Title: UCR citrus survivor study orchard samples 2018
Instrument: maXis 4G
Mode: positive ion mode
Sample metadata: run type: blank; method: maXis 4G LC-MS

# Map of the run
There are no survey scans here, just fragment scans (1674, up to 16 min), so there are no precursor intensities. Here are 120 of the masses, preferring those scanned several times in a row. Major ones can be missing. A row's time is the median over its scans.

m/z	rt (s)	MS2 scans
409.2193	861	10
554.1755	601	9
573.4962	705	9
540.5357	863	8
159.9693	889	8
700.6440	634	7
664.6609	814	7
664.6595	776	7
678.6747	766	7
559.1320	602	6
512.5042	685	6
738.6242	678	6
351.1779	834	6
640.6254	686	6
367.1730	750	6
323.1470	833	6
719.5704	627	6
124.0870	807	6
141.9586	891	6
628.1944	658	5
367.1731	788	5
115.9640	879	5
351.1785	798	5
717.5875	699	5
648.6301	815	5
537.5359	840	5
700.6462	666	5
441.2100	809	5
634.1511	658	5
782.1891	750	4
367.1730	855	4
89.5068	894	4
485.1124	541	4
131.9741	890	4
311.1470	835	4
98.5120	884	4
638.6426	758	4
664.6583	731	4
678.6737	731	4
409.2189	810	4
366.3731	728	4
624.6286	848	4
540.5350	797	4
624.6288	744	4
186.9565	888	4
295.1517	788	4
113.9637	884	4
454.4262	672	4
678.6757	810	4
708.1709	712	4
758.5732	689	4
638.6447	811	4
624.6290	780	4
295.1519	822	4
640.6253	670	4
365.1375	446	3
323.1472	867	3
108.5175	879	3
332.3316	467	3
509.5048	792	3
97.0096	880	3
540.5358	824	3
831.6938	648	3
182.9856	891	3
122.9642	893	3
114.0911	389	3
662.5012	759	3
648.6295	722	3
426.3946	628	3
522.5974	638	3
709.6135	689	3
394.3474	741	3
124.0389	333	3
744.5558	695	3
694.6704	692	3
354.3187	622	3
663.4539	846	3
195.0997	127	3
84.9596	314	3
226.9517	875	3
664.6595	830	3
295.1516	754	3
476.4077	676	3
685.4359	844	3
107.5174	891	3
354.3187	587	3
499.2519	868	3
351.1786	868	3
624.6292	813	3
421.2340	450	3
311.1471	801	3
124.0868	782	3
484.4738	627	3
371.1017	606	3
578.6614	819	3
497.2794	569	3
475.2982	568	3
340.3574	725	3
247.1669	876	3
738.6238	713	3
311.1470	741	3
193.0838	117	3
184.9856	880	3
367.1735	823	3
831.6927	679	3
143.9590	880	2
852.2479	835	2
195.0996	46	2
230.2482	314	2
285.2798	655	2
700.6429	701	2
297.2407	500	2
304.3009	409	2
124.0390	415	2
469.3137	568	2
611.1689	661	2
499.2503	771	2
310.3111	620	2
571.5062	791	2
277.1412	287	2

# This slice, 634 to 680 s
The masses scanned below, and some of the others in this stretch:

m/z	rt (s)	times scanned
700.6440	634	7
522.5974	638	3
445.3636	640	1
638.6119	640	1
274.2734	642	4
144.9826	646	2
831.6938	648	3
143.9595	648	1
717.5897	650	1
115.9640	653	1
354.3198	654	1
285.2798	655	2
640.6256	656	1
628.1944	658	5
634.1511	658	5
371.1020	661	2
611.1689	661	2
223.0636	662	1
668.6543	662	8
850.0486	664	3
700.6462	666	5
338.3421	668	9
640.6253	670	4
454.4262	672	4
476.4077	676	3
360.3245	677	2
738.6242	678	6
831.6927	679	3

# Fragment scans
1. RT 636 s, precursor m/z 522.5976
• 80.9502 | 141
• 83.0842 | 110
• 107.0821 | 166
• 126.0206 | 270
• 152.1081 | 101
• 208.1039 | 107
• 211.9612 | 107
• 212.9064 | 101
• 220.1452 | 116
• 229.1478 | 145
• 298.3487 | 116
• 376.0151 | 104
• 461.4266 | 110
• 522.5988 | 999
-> Best ion formula, uncertain: C36H76N+. Much of the strong signal is not assigned to this ion.

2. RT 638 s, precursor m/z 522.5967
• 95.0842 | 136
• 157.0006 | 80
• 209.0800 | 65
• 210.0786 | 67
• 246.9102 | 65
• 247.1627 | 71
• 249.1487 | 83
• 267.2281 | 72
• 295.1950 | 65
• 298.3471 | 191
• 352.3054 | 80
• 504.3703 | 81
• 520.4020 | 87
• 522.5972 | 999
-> The ion is C36H76N+.

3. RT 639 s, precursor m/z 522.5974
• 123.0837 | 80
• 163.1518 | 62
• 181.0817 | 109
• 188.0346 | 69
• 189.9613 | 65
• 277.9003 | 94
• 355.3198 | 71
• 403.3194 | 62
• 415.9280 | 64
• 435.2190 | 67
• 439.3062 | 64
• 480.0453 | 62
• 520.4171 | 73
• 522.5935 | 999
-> Best ion formula, uncertain: C36H76N+.

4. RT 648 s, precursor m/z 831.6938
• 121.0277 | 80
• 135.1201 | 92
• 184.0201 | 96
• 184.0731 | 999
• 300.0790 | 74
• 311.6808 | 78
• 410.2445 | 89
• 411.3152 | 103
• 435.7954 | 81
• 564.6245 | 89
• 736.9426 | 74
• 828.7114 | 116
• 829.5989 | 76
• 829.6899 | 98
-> A weak lead: SM 42:1;O3, C47H95N2O7P, [M+H]+. Estimated probability 0.64.
Annotated peaks:
- 121.0277 = C7H5O2+
- 184.0731 = C5H15NO4P+
- 410.2445 = C22H37NO4P+

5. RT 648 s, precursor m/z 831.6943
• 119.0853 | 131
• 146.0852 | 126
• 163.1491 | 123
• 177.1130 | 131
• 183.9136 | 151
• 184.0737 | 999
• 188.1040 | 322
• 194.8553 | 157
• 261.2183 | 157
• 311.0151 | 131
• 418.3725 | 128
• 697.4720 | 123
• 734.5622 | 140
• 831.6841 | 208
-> Best ion formula, uncertain: C47H96N2O7P+.
Annotated peaks:
- 119.0853 = C9H11+
- 184.0737 = C5H15NO4P+
- 261.2183 = C13H29N2O3+

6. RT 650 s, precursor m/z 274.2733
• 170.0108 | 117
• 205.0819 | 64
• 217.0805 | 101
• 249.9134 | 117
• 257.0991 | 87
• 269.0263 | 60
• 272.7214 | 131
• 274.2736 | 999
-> Best ion formula, uncertain: C16H36NO2+. A better scan would help confirm this.

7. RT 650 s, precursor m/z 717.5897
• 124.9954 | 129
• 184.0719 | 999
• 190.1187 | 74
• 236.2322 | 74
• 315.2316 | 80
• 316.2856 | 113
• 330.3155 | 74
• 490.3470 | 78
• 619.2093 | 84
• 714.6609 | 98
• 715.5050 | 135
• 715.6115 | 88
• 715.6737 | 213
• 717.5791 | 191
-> Level 3: SM 35:1;O2 | C40H81N2O6P | [M+H]+. Only the total of carbons and double bonds is known.
Annotated peaks:
- 315.2316 = C21H31O2+
- 316.2856 = C18H38NO3+
- 330.3155 = C23H40N+

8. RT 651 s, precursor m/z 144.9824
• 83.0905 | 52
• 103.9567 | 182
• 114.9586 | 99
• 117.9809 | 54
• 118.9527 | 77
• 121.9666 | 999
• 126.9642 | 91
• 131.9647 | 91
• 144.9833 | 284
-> Likely inorganic or metal-containing ion. Estimated probability 0.80.

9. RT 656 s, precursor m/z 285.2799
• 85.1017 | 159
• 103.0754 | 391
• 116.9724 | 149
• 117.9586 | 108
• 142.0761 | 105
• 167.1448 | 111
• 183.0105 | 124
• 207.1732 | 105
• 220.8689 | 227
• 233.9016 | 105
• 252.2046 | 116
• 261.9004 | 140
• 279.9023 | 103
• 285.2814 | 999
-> Fragments with one fitting formula: 103.0754 C5H11O2+, 85.1017 C6H13+. Formula: undetermined. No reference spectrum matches.

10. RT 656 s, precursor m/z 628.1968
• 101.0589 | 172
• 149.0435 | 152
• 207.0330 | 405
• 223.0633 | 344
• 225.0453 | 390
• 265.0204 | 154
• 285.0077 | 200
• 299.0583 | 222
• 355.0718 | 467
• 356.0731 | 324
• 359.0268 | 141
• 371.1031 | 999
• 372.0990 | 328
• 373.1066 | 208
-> Likely siloxane background ion. A better scan would help confirm this. Estimated probability 0.90.

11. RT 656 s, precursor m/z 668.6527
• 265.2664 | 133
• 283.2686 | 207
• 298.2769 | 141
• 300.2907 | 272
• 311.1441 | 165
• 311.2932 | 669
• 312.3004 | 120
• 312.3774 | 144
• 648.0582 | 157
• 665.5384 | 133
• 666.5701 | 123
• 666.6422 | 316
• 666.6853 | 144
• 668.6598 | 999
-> Tentative formulas, best first: C42H86NO4+, score 0.39. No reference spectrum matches.

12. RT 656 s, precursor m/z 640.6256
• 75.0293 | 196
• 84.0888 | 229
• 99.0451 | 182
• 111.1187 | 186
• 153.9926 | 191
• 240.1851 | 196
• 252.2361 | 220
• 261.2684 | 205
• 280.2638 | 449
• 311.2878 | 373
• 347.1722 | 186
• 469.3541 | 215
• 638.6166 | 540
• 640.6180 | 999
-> Formula: undetermined. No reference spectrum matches.

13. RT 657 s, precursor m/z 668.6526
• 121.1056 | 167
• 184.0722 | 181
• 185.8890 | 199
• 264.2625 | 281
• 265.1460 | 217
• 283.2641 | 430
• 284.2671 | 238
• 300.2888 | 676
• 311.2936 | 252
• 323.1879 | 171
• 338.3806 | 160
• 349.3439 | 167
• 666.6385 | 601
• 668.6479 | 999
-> Tentative formulas, best first: C42H86NO4+, score 0.23. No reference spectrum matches.

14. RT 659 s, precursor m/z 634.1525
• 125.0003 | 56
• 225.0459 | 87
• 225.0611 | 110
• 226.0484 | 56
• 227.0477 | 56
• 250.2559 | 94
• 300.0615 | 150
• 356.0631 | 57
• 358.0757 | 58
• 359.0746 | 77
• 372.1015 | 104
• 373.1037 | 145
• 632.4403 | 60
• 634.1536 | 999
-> Formula: undetermined. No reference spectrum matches.

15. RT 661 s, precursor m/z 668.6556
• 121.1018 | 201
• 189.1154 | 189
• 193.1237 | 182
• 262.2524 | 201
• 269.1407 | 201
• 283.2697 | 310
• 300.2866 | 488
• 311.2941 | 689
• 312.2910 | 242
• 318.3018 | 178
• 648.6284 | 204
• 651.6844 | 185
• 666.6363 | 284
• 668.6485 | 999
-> Fragments with one fitting formula: 121.1018 C9H13+. Formula: undetermined. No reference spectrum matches.

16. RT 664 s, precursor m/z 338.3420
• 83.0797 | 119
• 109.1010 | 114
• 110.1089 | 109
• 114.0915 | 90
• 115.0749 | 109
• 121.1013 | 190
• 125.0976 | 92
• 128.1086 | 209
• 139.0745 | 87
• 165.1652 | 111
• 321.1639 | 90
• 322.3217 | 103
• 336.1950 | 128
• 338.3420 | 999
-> Best ion formula, uncertain: C22H44NO+. A better scan would help confirm this.

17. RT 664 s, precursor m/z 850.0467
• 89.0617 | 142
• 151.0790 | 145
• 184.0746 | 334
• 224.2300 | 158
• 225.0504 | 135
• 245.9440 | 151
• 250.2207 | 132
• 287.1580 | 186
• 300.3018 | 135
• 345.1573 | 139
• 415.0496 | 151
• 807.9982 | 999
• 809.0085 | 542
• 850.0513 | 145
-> Neutral losses: C3H6 to 807.9982. Formula: undetermined. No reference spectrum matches.

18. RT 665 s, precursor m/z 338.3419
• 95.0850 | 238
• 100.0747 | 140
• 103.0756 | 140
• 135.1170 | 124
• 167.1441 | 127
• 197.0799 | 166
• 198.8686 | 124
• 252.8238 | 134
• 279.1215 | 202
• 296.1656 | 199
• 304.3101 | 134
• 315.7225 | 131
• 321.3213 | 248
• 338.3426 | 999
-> Best ion formula, uncertain: C22H44NO+. A better scan would help confirm this. Much of the strong signal is not assigned to this ion.

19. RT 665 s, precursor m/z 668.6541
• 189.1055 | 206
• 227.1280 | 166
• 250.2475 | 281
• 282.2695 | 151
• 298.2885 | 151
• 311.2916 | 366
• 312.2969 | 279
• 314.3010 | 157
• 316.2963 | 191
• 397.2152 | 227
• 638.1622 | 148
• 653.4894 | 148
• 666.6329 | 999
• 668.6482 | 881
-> Formula: undetermined. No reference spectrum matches.

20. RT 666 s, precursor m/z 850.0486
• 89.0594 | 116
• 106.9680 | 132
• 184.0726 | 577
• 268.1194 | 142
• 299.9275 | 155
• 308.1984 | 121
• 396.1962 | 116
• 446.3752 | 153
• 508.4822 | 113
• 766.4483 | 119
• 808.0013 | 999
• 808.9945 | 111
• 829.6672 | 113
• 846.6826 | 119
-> Neutral losses: C3H6 to 808.0013. Fragments with one fitting formula: 89.0594 C4H9O2+. Formula: undetermined. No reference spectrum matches.

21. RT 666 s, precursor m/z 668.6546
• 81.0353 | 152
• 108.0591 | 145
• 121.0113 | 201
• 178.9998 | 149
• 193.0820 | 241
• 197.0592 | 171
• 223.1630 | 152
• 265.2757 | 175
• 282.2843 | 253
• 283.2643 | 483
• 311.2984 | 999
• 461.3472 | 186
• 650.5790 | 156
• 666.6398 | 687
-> Best ion formula, uncertain: C42H86NO4+.

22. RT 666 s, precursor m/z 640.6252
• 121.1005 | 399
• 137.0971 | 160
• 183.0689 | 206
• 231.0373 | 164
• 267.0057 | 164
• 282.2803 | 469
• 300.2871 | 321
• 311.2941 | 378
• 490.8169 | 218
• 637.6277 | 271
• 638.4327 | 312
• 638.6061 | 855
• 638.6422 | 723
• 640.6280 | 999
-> Fragments with one fitting formula: 121.1005 C9H13+. Formula: undetermined. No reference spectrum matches.

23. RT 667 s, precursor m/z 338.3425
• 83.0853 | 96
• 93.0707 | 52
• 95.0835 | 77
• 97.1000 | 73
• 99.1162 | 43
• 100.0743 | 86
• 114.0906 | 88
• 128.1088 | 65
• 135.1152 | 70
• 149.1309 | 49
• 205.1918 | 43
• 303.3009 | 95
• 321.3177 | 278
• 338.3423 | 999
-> The ion is C22H44NO+.

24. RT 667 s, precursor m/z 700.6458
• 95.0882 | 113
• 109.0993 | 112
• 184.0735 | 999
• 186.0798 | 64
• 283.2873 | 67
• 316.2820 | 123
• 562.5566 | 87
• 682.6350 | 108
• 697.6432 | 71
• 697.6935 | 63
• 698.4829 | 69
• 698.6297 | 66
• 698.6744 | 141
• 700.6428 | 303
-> Neutral losses: H2O to 682.6350. Formula: undetermined. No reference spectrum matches.

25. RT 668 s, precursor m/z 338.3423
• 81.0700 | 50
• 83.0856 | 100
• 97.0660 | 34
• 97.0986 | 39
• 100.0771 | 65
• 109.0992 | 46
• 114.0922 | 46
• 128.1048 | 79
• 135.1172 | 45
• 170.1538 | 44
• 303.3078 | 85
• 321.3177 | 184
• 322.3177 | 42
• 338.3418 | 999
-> The ion is C22H44NO+.

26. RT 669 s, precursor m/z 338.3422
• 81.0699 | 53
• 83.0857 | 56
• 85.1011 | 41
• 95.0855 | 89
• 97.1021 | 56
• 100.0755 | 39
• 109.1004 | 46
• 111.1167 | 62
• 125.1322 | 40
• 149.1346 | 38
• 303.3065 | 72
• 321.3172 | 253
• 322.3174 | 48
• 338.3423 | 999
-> The ion is C22H44NO+. Estimated probability 1.00. Class: Fatty Acyls.
Annotated peaks:
- 81.0699 = C6H9+
- 83.0857 = C6H11+
- 85.1011 = C6H13+
- 95.0855 = C7H11+
- 97.1021 = C7H13+
- 100.0755 = C5H10NO+
- 109.1004 = C8H13+
- 111.1167 = C8H15+
- 125.1322 = C9H17+
- 338.3423 = precursor

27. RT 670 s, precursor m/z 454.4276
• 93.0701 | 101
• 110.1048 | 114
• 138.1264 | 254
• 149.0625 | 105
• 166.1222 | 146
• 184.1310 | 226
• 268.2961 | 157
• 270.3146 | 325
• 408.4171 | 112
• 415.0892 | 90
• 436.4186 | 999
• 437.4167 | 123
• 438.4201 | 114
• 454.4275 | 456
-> The ion is C28H56NO3+. A better scan would help confirm this.

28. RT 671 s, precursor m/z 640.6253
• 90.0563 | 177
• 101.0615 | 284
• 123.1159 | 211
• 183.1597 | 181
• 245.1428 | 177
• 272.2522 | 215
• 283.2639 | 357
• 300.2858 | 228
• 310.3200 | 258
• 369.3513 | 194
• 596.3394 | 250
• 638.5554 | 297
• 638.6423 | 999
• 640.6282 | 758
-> Fragments with one fitting formula: 123.1159 C9H15+. Formula: undetermined. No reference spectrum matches.

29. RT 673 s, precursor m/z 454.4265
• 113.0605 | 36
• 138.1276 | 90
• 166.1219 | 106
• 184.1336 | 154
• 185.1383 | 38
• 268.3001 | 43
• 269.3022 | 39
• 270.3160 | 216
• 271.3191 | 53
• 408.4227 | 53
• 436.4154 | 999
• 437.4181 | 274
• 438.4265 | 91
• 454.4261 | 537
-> The ion is C28H56NO3+. A better scan would help confirm this. Estimated probability 0.97.
Annotated peaks:
- 138.1276 = C9H16N+
- 166.1219 = C10H16NO+
- 184.1336 = C10H18NO2+
- 268.3001 = C18H38N+ loss of C10H18O3
- 270.3160 = C18H40N+ loss of C10H16O3
- 436.4154 = C28H54NO2+ loss of H2O
- 454.4261 = precursor

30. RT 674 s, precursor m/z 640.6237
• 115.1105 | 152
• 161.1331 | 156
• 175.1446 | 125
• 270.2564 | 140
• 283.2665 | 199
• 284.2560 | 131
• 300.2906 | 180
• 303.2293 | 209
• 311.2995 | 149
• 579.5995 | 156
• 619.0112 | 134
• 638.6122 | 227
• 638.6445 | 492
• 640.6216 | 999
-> Best ion formula, uncertain: C40H82NO4+.

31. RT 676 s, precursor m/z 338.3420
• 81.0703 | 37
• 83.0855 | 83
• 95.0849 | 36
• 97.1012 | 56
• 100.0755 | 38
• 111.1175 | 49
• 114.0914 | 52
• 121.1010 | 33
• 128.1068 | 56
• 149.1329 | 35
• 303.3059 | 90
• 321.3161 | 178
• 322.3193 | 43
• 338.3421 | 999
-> FA 22:1 amide, C22H43NO, [M+H]+ (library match). Double-bond position and branching are not determined.
Annotated peaks:
- 81.0703 = C6H9+
- 83.0855 = C6H11+
- 95.0849 = C7H11+
- 97.1012 = C7H13+
- 100.0755 = C5H10NO+
- 111.1175 = C8H15+
- 114.0914 = C6H12NO+
- 121.1010 = C9H13+
- 128.1068 = C7H14NO+
- 149.1329 = C11H17+
- 303.3059 = C22H39+ loss of H2O + NH3
- 321.3161 = C22H41O+ loss of NH3
- 338.3421 = precursor

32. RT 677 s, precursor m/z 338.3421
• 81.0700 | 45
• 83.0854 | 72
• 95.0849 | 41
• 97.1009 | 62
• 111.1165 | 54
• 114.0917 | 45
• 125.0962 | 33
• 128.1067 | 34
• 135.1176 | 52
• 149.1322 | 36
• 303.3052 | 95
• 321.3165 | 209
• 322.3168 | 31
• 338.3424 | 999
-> FA 22:1 amide, C22H43NO, [M+H]+ (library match).
Annotated peaks:
- 81.0700 = C6H9+
- 83.0854 = C6H11+
- 95.0849 = C7H11+
- 97.1009 = C7H13+
- 111.1165 = C8H15+
- 114.0917 = C6H12NO+
- 125.0962 = C8H13O+
- 128.1067 = C7H14NO+
- 135.1176 = C10H15+
- 149.1322 = C11H17+
- 303.3052 = C22H39+ loss of H2O + NH3
- 321.3165 = C22H41O+ loss of NH3
- 338.3424 = precursor

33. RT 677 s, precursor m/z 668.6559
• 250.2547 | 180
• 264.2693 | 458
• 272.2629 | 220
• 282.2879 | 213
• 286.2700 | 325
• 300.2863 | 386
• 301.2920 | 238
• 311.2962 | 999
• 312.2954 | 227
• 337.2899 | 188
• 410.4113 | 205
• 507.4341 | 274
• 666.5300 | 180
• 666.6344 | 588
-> Best ion formula, uncertain: C42H86NO4+.

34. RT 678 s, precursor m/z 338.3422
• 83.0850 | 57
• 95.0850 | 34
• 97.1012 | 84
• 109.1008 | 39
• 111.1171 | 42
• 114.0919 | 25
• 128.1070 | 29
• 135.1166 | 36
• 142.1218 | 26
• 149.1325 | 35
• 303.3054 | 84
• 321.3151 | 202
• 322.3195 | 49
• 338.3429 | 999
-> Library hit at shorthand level: FA 22:1 amide | C22H43NO | [M+H]+.
Annotated peaks:
- 83.0850 = C6H11+
- 95.0850 = C7H11+
- 97.1012 = C7H13+
- 109.1008 = C8H13+
- 111.1171 = C8H15+
- 114.0919 = C6H12NO+
- 128.1070 = C7H14NO+
- 135.1166 = C10H15+
- 142.1218 = C8H16NO+ loss of C14H28
- 149.1325 = C11H17+
- 303.3054 = C22H39+ loss of H2O + NH3
- 321.3151 = C22H41O+ loss of NH3
- 338.3429 = precursor

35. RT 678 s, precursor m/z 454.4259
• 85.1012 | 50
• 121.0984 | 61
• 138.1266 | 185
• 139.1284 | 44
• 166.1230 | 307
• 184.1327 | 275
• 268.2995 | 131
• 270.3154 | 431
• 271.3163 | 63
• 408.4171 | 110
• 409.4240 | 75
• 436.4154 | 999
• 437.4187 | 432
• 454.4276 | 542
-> Tentatively 10-(octadecylamino)-10-oxodecanoic acid, CCCCCCCCCCCCCCCCCCNC(=O)CCCCCCCCC(=O)O or a related isomer (C28H55NO3, [M+H]+). Estimated probability 0.65. Class: Fatty Acyls.
Annotated peaks:
- 85.1012 = C6H13+
- 166.1230 = C10H16NO+
- 184.1327 = C10H18NO2+
- 268.2995 = C18H38N+ loss of C10H18O3
- 270.3154 = C18H40N+ loss of C10H16O3
- 436.4154 = C28H54NO2+ loss of H2O
- 454.4276 = precursor

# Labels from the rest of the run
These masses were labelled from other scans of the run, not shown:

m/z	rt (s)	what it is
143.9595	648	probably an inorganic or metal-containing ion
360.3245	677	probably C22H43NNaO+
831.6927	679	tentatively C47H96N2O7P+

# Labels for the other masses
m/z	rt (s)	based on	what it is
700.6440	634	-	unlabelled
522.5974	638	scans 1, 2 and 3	tentatively C36H76N+ (the spectrum may be mixed)
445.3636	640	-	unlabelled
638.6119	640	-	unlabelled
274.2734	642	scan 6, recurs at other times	tentatively C16H36NO2+ (perhaps background, or a peak's tail)
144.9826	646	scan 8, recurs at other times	probably an inorganic or metal-containing ion (perhaps background, or a peak's tail)
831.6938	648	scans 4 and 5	tentatively SM 42:1;O3, C47H95N2O7P [M+H]+
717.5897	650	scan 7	SM 35:1;O2, C40H81N2O6P [M+H]+
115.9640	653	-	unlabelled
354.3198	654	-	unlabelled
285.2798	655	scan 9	unlabelled
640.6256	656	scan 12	unlabelled
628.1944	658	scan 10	probably a siloxane background ion
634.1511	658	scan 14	unlabelled
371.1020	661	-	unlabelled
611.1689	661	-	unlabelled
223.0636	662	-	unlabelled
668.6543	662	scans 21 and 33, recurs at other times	tentatively C42H86NO4+ (perhaps background, or a peak's tail)
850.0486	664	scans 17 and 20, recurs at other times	unlabelled (perhaps background, or a peak's tail)
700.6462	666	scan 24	unlabelled
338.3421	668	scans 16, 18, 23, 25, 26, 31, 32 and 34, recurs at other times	putatively FA 22:1 amide, C22H43NO [M+H]+, usually a lab contaminant (perhaps background, or a peak's tail)
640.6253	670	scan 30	tentatively C40H82NO4+
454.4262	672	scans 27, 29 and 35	tentatively 10-(octadecylamino)-10-oxodecanoic acid or an isomer, C28H55NO3 [M+H]+, usually a lab contaminant
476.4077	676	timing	probably [M+Na]+ of the molecule that gives 454.4262 (tentatively 10-(octadecylamino)-10-oxodecanoic acid or an isomer), usually a lab contaminant
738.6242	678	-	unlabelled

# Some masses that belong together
- At 672 s, 2 masses probably come from one molecule, tentatively 10-(octadecylamino)-10-oxodecanoic acid or an isomer (C28H55NO3), usually a lab contaminant: 454.4262 [M+H]+ and 476.4077 [M+Na]+.